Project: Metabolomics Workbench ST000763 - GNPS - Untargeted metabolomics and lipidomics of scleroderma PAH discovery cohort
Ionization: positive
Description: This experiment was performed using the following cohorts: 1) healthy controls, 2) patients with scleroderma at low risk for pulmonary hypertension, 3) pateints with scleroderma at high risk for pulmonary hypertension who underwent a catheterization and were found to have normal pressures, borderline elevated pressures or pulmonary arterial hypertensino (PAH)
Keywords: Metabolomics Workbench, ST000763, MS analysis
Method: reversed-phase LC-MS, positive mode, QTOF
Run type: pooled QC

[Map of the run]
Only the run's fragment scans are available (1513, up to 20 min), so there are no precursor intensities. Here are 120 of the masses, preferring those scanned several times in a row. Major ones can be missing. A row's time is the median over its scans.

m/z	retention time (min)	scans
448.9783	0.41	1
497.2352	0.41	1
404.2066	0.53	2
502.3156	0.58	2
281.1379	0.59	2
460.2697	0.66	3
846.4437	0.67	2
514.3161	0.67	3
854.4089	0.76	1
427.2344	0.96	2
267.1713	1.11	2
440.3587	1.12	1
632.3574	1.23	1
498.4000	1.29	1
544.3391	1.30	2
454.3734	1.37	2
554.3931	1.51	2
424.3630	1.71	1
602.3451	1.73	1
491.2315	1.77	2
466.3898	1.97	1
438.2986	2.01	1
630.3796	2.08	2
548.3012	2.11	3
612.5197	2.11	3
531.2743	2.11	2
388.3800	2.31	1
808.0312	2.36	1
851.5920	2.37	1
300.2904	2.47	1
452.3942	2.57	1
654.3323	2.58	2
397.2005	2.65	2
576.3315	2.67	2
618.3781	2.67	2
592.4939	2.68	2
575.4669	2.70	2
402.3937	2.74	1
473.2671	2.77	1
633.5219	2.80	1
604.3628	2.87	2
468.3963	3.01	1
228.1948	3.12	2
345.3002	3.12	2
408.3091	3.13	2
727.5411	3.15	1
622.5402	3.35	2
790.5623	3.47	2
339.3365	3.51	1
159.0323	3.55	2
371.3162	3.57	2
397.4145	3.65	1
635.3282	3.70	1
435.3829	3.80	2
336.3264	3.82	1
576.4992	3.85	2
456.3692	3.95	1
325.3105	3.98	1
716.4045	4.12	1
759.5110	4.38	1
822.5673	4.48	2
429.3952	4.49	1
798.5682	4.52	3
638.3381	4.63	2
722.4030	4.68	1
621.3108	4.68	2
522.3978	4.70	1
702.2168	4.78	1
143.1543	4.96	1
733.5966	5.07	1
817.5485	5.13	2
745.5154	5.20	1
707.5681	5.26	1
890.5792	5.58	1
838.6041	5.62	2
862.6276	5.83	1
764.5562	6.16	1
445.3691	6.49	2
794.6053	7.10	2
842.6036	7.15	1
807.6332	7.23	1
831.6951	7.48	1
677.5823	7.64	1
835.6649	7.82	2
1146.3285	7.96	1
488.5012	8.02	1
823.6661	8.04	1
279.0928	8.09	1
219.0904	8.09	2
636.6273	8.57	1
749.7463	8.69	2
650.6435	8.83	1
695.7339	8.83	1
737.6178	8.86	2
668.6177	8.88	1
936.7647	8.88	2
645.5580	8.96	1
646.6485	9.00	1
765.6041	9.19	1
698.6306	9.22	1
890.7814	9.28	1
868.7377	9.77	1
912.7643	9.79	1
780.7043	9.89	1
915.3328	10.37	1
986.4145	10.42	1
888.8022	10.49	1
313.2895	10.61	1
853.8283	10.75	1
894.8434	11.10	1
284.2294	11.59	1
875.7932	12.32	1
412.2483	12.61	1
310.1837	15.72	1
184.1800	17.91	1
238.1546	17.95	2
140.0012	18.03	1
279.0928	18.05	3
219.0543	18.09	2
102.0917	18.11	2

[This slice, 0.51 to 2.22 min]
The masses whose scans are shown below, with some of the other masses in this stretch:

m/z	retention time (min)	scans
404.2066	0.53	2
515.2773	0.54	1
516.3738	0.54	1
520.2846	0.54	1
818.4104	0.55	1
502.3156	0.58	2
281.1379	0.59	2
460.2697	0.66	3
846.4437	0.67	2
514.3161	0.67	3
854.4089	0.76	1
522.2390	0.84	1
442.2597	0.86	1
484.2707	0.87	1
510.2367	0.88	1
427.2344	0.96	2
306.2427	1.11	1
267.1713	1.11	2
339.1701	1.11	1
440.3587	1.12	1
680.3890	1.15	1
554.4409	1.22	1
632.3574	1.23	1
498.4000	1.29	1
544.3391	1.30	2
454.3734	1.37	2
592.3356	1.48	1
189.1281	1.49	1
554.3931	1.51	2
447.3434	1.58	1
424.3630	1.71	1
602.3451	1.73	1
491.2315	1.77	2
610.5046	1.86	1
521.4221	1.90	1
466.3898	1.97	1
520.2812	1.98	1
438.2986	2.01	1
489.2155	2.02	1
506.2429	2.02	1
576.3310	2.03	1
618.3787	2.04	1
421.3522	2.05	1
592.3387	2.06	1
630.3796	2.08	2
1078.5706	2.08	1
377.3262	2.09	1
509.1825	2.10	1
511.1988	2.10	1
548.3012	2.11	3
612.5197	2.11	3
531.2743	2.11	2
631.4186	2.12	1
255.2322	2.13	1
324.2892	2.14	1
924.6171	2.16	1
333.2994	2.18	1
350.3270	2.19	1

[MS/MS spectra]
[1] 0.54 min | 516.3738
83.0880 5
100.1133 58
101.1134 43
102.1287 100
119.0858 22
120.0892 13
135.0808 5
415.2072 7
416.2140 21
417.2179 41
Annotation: Fragments with one fitting formula: 135.0808 C9H11O+, 119.0858 C9H11+. No confident formula. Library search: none.

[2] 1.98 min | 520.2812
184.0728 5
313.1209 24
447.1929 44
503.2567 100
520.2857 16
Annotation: Mass differences fit NH3 to 503.2567. No confident formula. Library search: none.

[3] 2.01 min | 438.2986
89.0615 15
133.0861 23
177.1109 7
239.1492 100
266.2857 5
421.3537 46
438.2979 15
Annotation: Ion formula probably C21H45NO6P+.

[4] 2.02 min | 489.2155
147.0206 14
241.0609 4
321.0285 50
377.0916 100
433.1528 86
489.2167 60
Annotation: Ion formula probably C23H39O7P2+. This ion alone may not settle the call. (p = 0.80).
Peak formulas, by exact mass: 147.0206 C5H8O3P+; 321.0285 C11H15O7P2+; 377.0916 C15H23O7P2+; 433.1528 C19H31O7P2+ loss of C4H8; 489.2167 C23H39O7P2+ (precursor)

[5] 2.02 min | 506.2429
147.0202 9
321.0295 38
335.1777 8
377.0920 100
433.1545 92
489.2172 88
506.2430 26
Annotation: Ion C23H42NO7P2+, likely [M+NH4]+ of C23H38O7P2; structure open. (p = 0.81).
Peak formulas, by exact mass: 147.0202 C5H8O3P+; 321.0295 C11H15O7P2+; 335.1777 C19H28O3P+; 377.0920 C15H23O7P2+; 433.1545 C19H31O7P2+ loss of C4H11N; 489.2172 C23H39O7P2+ loss of NH3; 506.2430 C23H42NO7P2+ (precursor)
Chance of each structure for C23H38O7P2 [M+NH4]+: CC(C)(C)c1cc(C(C)(C)C)c(OP2OCC3(CO2)COP(=O)(O)OC3)c(C(C)(C)C)c1 (in silico) 18%; something else 82%

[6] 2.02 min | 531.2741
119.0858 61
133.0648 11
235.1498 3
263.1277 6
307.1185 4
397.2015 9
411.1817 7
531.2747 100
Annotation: Ion formula probably C33H39O6+. This ion alone may not settle the call. (p = 0.76).
Peak formulas, by exact mass: 119.0858 C9H11+; 133.0648 C9H9O+; 263.1277 C15H19O4+; 307.1185 C16H19O6+; 397.2015 C24H29O5+; 411.1817 C24H27O6+; 531.2747 C33H39O6+ (precursor)

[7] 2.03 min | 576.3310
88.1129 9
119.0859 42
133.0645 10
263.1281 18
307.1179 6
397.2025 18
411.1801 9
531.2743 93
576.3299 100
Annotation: Mass differences fit C2H7N to 531.2743. Formula candidates: C35H46NO6+ 0.57; C28H51NO9P+ 0.10. Assuming C35H46NO6+: fragments: 531.2743 C33H39O6+, 411.1801 C24H27O6+, 397.2025 C24H29O5+, 307.1179 C16H19O6+, 263.1281 C15H19O4+, 133.0645 C9H9O+, 119.0859 C9H11+, 88.1129 C5H14N+. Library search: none.

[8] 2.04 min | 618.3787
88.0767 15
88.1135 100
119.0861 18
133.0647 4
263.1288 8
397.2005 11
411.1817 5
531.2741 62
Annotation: Fragments with one fitting formula: 119.0861 C9H11+, 88.0767 C4H10NO+. No confident formula. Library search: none.

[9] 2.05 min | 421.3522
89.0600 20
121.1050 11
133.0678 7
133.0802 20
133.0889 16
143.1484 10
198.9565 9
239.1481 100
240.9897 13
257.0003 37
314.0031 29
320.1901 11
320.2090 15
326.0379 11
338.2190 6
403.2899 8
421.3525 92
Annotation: Ion formula probably C23H49O6+. A better scan would help confirm this.

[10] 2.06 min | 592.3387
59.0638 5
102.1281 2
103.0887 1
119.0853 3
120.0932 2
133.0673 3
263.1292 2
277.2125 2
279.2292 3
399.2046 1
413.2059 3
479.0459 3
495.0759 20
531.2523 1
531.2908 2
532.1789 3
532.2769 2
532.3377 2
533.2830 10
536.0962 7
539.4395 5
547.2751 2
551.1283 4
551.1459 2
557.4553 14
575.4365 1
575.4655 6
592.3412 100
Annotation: Fragments with one fitting formula: 119.0853 C9H11+, 102.1281 C6H16N+. No confident formula. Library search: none.

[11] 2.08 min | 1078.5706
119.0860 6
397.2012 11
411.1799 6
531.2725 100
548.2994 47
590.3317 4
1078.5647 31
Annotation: Ion formula probably C66H80NO12+. This ion alone may not settle the call. Much of the strong signal is not assigned to this ion.

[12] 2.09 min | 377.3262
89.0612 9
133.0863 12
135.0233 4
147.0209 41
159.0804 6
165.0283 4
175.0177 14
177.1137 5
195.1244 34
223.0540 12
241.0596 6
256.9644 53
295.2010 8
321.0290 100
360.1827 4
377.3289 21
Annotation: Ion formula probably C21H45O5+.

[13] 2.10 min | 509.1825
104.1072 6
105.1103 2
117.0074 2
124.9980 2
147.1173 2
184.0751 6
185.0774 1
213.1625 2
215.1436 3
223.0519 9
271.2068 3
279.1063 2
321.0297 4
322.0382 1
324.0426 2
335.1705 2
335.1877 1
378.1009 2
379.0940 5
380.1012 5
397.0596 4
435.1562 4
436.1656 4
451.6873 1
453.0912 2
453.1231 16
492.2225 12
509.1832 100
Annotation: Fragments with one fitting formula: 147.1173 C11H15+, 104.1072 C5H14NO+. No confident formula. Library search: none.

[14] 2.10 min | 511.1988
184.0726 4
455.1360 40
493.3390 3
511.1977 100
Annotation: Comes out with scan 5, and the two masses fit one molecule, C23H38O7P2, as [M+NH4]+ there and [M+Na]+ here. That would make the ion C23H38NaO7P2+.
Peak formulas, by exact mass: 455.1360 C19H30NaO7P2+ loss of C4H8; 511.1977 C23H38NaO7P2+ (precursor)

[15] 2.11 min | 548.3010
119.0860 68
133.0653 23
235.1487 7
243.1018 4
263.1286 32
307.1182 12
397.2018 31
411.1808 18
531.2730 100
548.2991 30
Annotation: Ion C33H42NO6+, likely [M+NH4]+ of C33H38O6; structure open. (p = 0.90).
Peak formulas, by exact mass: 119.0860 C9H11+; 133.0653 C9H9O+; 235.1487 C18H19+; 243.1018 C15H15O3+; 263.1286 C15H19O4+; 307.1182 C16H19O6+; 397.2018 C24H29O5+; 411.1808 C24H27O6+; 531.2730 C33H39O6+ loss of NH3; 548.2991 C33H42NO6+ (precursor)

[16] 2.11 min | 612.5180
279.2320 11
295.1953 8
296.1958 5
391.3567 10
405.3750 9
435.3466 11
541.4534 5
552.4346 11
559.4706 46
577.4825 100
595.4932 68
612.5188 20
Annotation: Ion C36H70NO6+, likely [M+NH4]+ of C36H66O6; structure open. (p = 0.85).
Peak formulas, by exact mass: 279.2320 C18H31O2+; 391.3567 C26H47O2+; 405.3750 C27H49O2+; 559.4706 C36H63O4+ loss of 2 H2O + NH3; 577.4825 C36H65O5+ loss of H2O + NH3; 595.4932 C36H67O6+ loss of NH3; 612.5188 C36H70NO6+ (precursor)

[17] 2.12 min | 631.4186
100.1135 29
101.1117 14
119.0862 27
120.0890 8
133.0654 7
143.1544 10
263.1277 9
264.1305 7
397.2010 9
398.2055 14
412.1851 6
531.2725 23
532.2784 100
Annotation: Fragments with one fitting formula: 143.1544 C8H19N2+, 119.0862 C9H11+. No confident formula. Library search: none.

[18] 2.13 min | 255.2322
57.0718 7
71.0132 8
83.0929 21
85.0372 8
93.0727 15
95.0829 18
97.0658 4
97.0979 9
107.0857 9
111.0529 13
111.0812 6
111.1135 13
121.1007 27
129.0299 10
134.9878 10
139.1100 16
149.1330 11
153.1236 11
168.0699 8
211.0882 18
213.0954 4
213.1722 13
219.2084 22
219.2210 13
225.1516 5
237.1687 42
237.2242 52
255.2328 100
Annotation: Composition C16H31O2+; not identified further.

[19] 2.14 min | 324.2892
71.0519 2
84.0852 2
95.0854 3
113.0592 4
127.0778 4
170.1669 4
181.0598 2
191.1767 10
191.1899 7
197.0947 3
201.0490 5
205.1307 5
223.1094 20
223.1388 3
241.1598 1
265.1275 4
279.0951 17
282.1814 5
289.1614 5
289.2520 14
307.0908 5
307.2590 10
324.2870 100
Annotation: Mass differences fit H2O + NH3 to 289.2520. Fragments with one fitting formula: 95.0854 C7H11+. No confident formula. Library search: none.

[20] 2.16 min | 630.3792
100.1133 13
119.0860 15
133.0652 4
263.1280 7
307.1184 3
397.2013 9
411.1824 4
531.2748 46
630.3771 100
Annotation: Fragments with one fitting formula: 119.0860 C9H11+. Formula candidates: C39H52NO6+ 0.33. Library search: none.

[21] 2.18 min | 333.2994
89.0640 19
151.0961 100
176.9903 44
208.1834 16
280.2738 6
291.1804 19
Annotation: Ion C19H41O4+, likely [M+H]+ of C19H40O4; structure open. A better scan would help confirm this. (p = 0.91).
Peak formulas, by exact mass: 151.0961 C6H15O4+
Chance of each structure for C19H40O4 [M+H]+: 2-[2-(2-tridecoxyethoxy)ethoxy]ethanol, CCCCCCCCCCCCCOCCOCCOCCO 43%; 2-[2-[2-(11-methyldodecoxy)ethoxy]ethoxy]ethanol, CC(C)CCCCCCCCCCOCCOCCOCCO 3%; 2-[2-(2-tridecan-2-yloxyethoxy)ethoxy]ethanol, CCCCCCCCCCCC(C)OCCOCCOCCO 3%; something else 51%

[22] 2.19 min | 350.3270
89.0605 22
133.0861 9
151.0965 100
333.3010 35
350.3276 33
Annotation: Comes out with scan 21, and the two masses fit one molecule, C19H40O4, as [M+H]+ there and [M+NH4]+ here. [M+NH4]+ of C19H40O4; a weak lead is 2-[2-(2-tridecoxyethoxy)ethoxy]ethanol, CCCCCCCCCCCCCOCCOCCOCCO or something close to it. (p = 0.51).
Peak formulas, by exact mass: 151.0965 C6H15O4+; 333.3010 C19H41O4+ loss of NH3; 350.3276 C19H44NO4+ (precursor)

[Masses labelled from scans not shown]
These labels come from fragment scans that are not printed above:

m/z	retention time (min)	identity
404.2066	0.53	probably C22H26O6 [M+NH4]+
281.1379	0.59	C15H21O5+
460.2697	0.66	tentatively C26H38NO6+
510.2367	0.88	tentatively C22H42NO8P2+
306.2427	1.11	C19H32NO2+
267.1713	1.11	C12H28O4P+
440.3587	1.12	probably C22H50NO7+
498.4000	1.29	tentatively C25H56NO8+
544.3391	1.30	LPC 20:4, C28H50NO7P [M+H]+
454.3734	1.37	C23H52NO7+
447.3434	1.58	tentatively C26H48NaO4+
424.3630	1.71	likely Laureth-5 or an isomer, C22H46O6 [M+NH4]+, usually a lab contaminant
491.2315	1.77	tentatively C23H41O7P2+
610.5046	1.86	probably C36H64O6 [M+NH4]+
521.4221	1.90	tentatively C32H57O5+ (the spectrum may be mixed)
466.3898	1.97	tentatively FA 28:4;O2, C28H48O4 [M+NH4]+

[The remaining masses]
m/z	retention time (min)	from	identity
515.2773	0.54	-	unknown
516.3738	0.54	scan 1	unknown
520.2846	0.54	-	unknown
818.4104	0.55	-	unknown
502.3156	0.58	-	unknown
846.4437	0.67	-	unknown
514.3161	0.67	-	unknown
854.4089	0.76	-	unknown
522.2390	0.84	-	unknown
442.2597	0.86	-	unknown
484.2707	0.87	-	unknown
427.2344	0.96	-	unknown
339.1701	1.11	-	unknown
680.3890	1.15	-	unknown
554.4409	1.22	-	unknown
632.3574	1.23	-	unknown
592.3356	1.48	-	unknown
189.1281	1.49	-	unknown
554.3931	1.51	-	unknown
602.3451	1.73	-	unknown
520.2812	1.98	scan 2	unknown
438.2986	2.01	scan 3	tentatively C21H45NO6P+
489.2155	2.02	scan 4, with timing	probably [M+H]+ of the molecule that gives 506.2429 (C23H38O7P2)
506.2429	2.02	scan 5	probably C23H38O7P2 [M+NH4]+
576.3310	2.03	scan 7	unknown
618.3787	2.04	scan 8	unknown
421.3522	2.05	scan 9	tentatively C23H49O6+
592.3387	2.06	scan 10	unknown
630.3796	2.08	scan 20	unknown
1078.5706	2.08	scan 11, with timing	probably [2M+NH4]+ of the molecule that gives 548.3012 (C33H38O6)
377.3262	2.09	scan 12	tentatively C21H45O5+
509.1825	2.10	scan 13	unknown
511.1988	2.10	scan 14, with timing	probably [M+Na]+ of the molecule that gives 506.2429 (C23H38O7P2)
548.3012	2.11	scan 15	probably C33H38O6 [M+NH4]+
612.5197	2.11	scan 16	probably C36H66O6 [M+NH4]+
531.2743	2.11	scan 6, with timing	probably [M+H]+ of the molecule that gives 548.3012 (C33H38O6)
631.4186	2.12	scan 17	unknown
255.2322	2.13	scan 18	probably C16H31O2+
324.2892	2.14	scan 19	unknown
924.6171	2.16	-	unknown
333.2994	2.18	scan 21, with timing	probably [M+H]+ of the molecule that gives 350.3270 (tentatively 2-[2-(2-tridecoxyethoxy)ethoxy]ethanol or an isomer), usually a lab contaminant
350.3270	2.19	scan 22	tentatively 2-[2-(2-tridecoxyethoxy)ethoxy]ethanol or an isomer, C19H40O4 [M+NH4]+, usually a lab contaminant

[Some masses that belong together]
- At 2.02 min, 3 masses probably come from one molecule, C23H38O7P2: 506.2429 [M+NH4]+, 489.2155 [M+H]+ and 511.1988 [M+Na]+.
- At 2.11 min, 3 masses probably come from one molecule, C33H38O6: 548.3012 [M+NH4]+, 531.2743 [M+H]+ and 1078.5706 [2M+NH4]+.
- At 2.19 min, 2 masses probably come from one molecule, tentatively 2-[2-(2-tridecoxyethoxy)ethoxy]ethanol or an isomer (C19H40O4), usually a lab contaminant: 350.3270 [M+NH4]+ and 333.2994 [M+H]+.